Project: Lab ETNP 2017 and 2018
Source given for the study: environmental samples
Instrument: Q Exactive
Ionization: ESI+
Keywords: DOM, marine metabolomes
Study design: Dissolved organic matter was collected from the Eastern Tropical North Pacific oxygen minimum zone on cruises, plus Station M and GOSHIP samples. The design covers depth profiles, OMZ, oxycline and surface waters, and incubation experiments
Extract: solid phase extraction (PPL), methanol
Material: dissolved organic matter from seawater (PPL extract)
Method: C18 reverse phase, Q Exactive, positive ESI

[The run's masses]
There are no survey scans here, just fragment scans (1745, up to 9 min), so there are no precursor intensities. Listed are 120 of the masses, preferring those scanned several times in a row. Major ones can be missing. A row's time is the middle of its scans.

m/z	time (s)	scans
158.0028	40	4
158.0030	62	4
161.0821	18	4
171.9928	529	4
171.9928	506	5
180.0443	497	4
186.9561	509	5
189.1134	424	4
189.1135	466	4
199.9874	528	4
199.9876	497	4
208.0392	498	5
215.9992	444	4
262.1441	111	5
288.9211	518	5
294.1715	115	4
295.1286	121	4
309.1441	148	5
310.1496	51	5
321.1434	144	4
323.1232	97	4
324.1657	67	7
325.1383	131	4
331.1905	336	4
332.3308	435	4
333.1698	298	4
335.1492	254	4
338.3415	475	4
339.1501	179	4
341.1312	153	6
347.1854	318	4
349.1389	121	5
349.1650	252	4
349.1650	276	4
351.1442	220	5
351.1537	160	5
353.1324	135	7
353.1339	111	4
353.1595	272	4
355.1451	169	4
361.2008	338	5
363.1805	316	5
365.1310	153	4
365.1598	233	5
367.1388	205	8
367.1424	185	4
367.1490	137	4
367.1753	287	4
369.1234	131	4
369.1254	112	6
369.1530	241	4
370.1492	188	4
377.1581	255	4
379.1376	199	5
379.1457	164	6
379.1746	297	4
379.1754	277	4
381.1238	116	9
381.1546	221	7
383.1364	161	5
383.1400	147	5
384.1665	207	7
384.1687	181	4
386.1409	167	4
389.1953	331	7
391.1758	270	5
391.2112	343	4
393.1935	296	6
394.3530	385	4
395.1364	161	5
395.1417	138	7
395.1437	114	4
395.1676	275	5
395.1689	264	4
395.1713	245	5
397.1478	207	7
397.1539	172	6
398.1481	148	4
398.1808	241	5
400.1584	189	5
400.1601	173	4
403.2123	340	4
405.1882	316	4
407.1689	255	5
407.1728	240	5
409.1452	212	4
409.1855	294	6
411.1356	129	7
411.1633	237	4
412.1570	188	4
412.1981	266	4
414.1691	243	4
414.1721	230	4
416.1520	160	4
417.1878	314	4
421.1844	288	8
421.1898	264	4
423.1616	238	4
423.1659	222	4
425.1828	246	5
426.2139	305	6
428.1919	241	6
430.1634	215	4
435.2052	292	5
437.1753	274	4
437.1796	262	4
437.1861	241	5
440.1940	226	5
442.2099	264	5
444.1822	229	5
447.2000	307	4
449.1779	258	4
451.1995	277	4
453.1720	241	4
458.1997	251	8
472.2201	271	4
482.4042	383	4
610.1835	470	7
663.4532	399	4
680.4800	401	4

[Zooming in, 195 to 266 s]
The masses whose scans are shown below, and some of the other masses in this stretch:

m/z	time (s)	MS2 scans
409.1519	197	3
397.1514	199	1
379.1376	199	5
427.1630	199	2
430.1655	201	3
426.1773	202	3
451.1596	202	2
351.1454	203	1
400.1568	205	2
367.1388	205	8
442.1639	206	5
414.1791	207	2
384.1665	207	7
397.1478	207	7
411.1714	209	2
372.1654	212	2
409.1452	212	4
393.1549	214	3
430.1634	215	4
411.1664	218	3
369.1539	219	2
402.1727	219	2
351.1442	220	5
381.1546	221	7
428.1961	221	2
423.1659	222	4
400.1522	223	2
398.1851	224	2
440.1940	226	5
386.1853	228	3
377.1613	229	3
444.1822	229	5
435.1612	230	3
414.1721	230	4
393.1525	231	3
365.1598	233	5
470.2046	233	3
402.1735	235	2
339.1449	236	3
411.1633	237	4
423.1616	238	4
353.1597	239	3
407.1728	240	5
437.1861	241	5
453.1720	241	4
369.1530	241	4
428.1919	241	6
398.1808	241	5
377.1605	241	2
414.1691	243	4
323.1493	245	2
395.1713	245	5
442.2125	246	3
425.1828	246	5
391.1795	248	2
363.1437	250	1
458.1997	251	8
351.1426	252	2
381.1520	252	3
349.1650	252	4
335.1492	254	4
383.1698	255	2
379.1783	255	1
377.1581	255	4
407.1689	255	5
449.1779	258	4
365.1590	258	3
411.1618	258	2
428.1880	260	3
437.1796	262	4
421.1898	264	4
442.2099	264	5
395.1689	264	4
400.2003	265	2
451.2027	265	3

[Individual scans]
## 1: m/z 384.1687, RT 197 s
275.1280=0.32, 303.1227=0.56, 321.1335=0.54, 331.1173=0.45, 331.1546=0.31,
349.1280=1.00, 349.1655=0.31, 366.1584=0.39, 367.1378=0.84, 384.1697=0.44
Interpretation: Likely metal adduct ion.

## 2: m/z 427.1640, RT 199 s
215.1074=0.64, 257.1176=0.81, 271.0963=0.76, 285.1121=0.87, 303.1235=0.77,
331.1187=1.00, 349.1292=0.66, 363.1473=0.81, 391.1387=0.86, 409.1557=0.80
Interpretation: Reads as calcium adduct ion (CaC16H34NO7Cl+).

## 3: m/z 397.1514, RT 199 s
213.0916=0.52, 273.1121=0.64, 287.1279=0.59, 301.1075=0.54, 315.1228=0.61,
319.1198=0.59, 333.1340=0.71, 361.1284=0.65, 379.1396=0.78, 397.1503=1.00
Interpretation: Reads as calcium adduct ion (CaC15H32NO6Cl+).

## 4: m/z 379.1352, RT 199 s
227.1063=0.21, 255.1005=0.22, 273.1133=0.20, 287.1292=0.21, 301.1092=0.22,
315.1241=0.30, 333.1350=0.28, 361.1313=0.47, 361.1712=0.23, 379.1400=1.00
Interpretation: Unassigned.

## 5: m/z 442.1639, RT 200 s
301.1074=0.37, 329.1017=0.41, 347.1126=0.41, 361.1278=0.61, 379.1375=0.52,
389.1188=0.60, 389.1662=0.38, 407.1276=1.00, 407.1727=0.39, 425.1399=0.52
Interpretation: Mass differences fit H2O + NH3 to 407.1276.

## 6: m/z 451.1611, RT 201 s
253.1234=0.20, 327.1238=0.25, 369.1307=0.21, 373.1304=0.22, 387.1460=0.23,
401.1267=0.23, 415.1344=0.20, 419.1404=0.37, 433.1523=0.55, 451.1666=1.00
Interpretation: Mass differences fit H2O to 433.1523, CH2O2 + H2O to 387.1460.

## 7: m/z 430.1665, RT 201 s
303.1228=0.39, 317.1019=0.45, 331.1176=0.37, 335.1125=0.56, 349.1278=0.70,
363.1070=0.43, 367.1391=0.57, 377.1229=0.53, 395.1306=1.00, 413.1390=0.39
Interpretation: Likely metal adduct ion.

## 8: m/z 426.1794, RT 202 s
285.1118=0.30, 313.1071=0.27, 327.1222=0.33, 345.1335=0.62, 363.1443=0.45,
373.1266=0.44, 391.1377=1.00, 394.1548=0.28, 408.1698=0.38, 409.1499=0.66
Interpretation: Mass differences fit H2O to 408.1698, CH4O to 394.1548.

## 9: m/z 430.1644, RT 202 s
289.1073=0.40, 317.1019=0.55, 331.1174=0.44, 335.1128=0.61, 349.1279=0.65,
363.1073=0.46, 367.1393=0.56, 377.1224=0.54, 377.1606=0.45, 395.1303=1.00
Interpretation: Likely metal adduct ion.

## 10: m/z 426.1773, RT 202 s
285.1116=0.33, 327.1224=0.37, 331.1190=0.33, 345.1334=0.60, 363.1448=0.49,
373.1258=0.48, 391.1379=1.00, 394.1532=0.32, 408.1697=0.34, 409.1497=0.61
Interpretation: Best ion formula, uncertain: C20H28NO9+. This ion alone may not settle the call.
Peak formulas, by exact mass: 285.1116 C17H17O4+; 327.1224 C19H19O5+; 331.1190 C18H19O6+; 345.1334 C19H21O6+; 363.1448 C19H23O7+; 391.1379 C20H23O8+; 409.1497 C20H25O9+

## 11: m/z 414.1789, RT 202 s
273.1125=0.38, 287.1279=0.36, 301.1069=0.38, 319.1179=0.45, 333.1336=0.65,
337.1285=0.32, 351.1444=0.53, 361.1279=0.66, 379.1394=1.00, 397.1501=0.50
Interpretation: Likely metal adduct ion.

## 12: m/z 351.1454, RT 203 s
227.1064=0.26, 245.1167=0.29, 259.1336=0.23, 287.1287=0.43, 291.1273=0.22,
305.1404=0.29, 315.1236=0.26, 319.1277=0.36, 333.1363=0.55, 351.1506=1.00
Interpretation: Mass differences fit 2 H2O to 315.1236, CH2O2 to 305.1404, CH2O2 + H2O to 287.1287.

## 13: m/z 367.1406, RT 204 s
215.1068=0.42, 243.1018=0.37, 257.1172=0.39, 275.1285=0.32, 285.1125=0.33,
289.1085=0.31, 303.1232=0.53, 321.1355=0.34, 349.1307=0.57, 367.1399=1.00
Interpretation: Likely formula C18H22O8 ([M+H]+, ion C18H23O8+).
Peak formulas, by exact mass: 215.1068 C14H15O2+; 243.1018 C15H15O3+; 257.1172 C16H17O3+; 275.1285 C16H19O4+; 285.1125 C17H17O4+; 303.1232 C17H19O5+; 367.1399 C18H23O8+ precursor

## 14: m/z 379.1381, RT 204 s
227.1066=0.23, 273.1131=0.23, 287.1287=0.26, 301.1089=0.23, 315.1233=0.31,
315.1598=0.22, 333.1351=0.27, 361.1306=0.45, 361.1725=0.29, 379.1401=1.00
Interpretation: The ion is C19H23O8+.
Peak formulas, by exact mass: 227.1066 C15H15O2+; 273.1131 C16H17O4+; 287.1287 C17H19O4+; 315.1233 C18H19O5+; 379.1401 C19H23O8+ precursor

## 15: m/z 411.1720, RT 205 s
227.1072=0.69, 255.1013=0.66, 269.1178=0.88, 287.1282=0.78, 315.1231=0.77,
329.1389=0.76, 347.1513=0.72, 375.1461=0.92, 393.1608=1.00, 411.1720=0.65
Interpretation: Reads as calcium adduct ion (CaC16H35O7S+).

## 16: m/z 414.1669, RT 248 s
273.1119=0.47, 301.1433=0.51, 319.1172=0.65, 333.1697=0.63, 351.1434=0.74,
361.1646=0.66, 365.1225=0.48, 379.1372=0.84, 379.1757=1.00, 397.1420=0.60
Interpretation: Likely metal adduct ion.

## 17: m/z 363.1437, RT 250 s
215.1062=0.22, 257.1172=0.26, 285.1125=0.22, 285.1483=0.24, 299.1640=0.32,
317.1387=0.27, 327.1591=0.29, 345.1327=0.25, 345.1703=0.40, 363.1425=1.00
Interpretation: Likely formula C19H22O7 ([M+H]+, ion C19H23O7+).
Peak formulas, by exact mass: 215.1062 C14H15O2+; 257.1172 C16H17O3+; 285.1125 C17H17O4+; 285.1483 C18H21O3+; 317.1387 C18H21O5+; 345.1327 C19H21O6+; 363.1425 C19H23O7+ precursor

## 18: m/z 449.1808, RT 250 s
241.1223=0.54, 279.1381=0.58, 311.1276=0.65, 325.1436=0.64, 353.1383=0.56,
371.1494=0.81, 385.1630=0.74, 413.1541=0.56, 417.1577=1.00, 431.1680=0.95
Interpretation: Reads as calcium adduct ion (CaC17H33N2O9+).

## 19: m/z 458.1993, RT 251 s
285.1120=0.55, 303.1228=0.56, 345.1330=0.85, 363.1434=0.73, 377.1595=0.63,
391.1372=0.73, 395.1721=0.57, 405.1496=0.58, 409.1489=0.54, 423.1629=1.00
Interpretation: Likely formula C21H28O10 ([M+NH4]+, ion C21H32NO10+).
Peak formulas, by exact mass: 345.1330 C19H21O6+; 363.1434 C19H23O7+; 377.1595 C20H25O7+; 391.1372 C20H23O8+; 409.1489 C20H25O9+

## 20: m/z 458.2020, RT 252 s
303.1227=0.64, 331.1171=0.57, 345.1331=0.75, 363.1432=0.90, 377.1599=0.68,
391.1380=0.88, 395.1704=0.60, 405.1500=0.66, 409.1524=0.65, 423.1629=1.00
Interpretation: Likely formula C21H28O10 ([M+NH4]+, ion C21H32NO10+).
Peak formulas, by exact mass: 331.1171 C18H19O6+; 345.1331 C19H21O6+; 363.1432 C19H23O7+; 377.1599 C20H25O7+; 391.1380 C20H23O8+; 395.1704 C20H27O8+

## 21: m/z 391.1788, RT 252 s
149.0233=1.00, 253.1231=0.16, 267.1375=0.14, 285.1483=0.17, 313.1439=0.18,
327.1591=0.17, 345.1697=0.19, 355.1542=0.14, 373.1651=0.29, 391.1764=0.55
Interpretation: Unassigned.

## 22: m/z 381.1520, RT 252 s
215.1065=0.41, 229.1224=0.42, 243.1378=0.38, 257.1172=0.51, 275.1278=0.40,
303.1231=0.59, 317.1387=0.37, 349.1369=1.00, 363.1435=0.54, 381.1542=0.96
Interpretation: Likely formula C19H24O8 ([M+H]+, ion C19H25O8+).
Peak formulas, by exact mass: 215.1065 C14H15O2+; 229.1224 C15H17O2+; 243.1378 C16H19O2+; 257.1172 C16H17O3+; 275.1278 C16H19O4+; 303.1231 C17H19O5+; 317.1387 C18H21O5+; 363.1435 C19H23O7+; 381.1542 C19H25O8+ precursor

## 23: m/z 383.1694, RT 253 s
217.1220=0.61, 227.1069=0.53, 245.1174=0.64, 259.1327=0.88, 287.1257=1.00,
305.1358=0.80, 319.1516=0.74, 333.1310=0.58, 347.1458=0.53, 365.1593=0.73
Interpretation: Likely formula C19H26O8 ([M+H]+, ion C19H27O8+).
Peak formulas, by exact mass: 217.1220 C14H17O2+; 245.1174 C15H17O3+; 259.1327 C16H19O3+; 365.1593 C19H25O7+

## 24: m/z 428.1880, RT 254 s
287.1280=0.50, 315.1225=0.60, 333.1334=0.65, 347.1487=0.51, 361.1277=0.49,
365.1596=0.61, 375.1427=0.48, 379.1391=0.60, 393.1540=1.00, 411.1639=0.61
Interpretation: Likely metal adduct ion.

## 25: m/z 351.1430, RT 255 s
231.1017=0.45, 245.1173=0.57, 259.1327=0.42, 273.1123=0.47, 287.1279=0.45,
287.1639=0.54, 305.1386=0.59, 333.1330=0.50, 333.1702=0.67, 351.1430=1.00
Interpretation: Likely formula C18H22O7 ([M+H]+, ion C18H23O7+).
Peak formulas, by exact mass: 231.1017 C14H15O3+; 245.1173 C15H17O3+; 259.1327 C16H19O3+; 273.1123 C16H17O4+; 287.1279 C17H19O4+; 305.1386 C17H21O5+; 333.1330 C18H21O6+; 351.1430 C18H23O7+ precursor

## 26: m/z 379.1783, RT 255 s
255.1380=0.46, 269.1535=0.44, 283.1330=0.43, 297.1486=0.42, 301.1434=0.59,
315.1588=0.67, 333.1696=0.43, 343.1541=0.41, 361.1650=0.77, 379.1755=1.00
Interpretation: Reads as calcium adduct ion (CaC16H34NO4Cl+).

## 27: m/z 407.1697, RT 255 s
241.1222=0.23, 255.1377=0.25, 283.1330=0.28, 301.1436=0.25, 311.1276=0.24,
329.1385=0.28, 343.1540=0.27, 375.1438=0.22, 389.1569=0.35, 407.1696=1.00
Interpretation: Likely formula C21H26O8 ([M+H]+, ion C21H27O8+).
Peak formulas, by exact mass: 241.1222 C16H17O2+; 255.1377 C17H19O2+; 283.1330 C18H19O3+; 301.1436 C18H21O4+; 311.1276 C19H19O4+; 329.1385 C19H21O5+; 343.1540 C20H23O5+; 375.1438 C20H23O7+; 407.1696 C21H27O8+ precursor

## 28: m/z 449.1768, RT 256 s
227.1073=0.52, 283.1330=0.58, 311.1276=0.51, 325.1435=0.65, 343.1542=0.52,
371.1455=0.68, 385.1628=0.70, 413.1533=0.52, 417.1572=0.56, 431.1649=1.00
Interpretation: Likely metal adduct ion.

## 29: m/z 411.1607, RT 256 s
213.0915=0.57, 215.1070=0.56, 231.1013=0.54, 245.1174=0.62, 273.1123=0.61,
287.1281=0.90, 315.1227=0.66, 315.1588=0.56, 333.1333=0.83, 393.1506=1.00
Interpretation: Reads as calcium adduct ion (CaC15H33NO7S+).

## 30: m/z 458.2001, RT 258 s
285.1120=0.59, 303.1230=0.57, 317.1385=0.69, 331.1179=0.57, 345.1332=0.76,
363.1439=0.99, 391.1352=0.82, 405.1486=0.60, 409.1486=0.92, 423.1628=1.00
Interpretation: Likely formula C21H28O10 ([M+NH4]+, ion C21H32NO10+).
Peak formulas, by exact mass: 317.1385 C18H21O5+; 331.1179 C18H19O6+; 345.1332 C19H21O6+; 363.1439 C19H23O7+; 409.1486 C20H25O9+

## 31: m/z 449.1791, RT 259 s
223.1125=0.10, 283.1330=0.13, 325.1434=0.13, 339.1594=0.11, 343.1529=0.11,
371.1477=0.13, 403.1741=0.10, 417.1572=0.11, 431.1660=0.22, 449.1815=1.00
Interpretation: Likely metal adduct ion.

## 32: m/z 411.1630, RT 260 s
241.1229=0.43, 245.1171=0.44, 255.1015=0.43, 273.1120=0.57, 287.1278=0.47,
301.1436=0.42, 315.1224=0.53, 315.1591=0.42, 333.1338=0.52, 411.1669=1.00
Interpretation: Reads as calcium adduct ion (CaC15H33NO7S+).

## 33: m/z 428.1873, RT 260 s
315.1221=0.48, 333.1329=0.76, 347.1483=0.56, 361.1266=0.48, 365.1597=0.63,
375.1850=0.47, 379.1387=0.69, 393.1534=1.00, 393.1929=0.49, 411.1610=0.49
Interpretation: Likely metal adduct ion.

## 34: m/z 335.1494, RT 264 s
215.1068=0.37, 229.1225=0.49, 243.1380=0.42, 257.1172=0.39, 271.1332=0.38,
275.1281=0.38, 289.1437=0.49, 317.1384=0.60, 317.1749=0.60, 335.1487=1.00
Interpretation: Likely formula C18H22O6 ([M+H]+, ion C18H23O6+).
Peak formulas, by exact mass: 215.1068 C14H15O2+; 229.1225 C15H17O2+; 243.1380 C16H19O2+; 257.1172 C16H17O3+; 271.1332 C17H19O3+; 275.1281 C16H19O4+; 289.1437 C17H21O4+; 317.1384 C18H21O5+; 335.1487 C18H23O6+ precursor

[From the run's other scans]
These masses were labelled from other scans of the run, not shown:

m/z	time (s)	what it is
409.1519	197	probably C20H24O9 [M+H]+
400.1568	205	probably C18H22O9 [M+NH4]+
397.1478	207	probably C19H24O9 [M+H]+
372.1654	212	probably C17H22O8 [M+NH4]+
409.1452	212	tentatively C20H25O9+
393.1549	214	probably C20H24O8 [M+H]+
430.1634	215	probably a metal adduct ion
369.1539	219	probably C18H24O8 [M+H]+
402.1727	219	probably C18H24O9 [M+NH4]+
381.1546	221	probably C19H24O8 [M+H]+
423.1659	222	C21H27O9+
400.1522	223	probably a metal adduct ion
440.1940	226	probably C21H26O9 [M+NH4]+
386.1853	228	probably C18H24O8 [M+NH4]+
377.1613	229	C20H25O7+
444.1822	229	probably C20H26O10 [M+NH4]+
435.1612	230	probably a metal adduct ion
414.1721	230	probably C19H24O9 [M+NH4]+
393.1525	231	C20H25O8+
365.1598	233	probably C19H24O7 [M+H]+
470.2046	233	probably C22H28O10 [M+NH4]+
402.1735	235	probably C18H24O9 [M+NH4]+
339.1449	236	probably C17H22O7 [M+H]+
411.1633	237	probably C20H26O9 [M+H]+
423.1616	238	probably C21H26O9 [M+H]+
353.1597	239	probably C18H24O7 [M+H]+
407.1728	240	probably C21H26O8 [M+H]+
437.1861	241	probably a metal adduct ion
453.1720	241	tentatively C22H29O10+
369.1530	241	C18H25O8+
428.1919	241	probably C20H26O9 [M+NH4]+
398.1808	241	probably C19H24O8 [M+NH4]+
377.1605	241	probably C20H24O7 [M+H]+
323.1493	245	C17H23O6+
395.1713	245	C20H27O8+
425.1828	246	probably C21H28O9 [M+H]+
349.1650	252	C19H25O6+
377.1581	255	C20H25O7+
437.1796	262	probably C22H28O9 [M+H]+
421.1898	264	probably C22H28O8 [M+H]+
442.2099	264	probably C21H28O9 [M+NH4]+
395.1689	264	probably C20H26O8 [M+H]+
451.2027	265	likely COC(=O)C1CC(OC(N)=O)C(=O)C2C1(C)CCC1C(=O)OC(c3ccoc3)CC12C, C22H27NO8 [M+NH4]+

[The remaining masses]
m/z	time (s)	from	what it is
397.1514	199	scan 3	probably a calcium adduct ion
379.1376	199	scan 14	C19H23O8+
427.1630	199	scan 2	probably a calcium adduct ion
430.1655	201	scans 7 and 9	probably a metal adduct ion
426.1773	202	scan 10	tentatively C20H28NO9+
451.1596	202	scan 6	unknown
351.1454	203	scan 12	unknown
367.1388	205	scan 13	probably C18H22O8 [M+H]+
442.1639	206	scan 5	unknown
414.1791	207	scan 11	probably a metal adduct ion
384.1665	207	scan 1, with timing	probably [M+NH4]+ of the molecule that gives 367.1388 (C18H22O8)
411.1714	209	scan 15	probably a calcium adduct ion
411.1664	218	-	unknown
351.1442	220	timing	probably [M+H-H2O]+ of the molecule that gives 369.1539 (C18H24O8)
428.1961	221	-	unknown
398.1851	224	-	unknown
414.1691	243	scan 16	probably a metal adduct ion
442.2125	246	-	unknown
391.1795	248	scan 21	unknown
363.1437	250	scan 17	probably C19H22O7 [M+H]+
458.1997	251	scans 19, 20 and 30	probably C21H28O10 [M+NH4]+
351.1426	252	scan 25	probably C18H22O7 [M+H]+
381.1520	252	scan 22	probably C19H24O8 [M+H]+
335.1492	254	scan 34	probably C18H22O6 [M+H]+
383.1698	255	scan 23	probably C19H26O8 [M+H]+
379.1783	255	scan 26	probably a calcium adduct ion
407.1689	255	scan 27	probably C21H26O8 [M+H]+
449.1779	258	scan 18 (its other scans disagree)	probably a calcium adduct ion
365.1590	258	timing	probably [M+H-H2O]+ of the molecule that gives 383.1698 (C19H26O8)
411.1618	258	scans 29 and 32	probably a calcium adduct ion
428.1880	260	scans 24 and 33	probably a metal adduct ion
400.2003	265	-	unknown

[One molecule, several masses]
- At 205 s, 2 masses probably come from one molecule, C18H22O8: 367.1388 [M+H]+ and 384.1665 [M+NH4]+.
- At 219 s, 2 masses probably come from one molecule, C18H24O8: 369.1539 [M+H]+ and 351.1442 [M+H-H2O]+.
- At 255 s, 2 masses probably come from one molecule, C19H26O8: 383.1698 [M+H]+ and 365.1590 [M+H-H2O]+.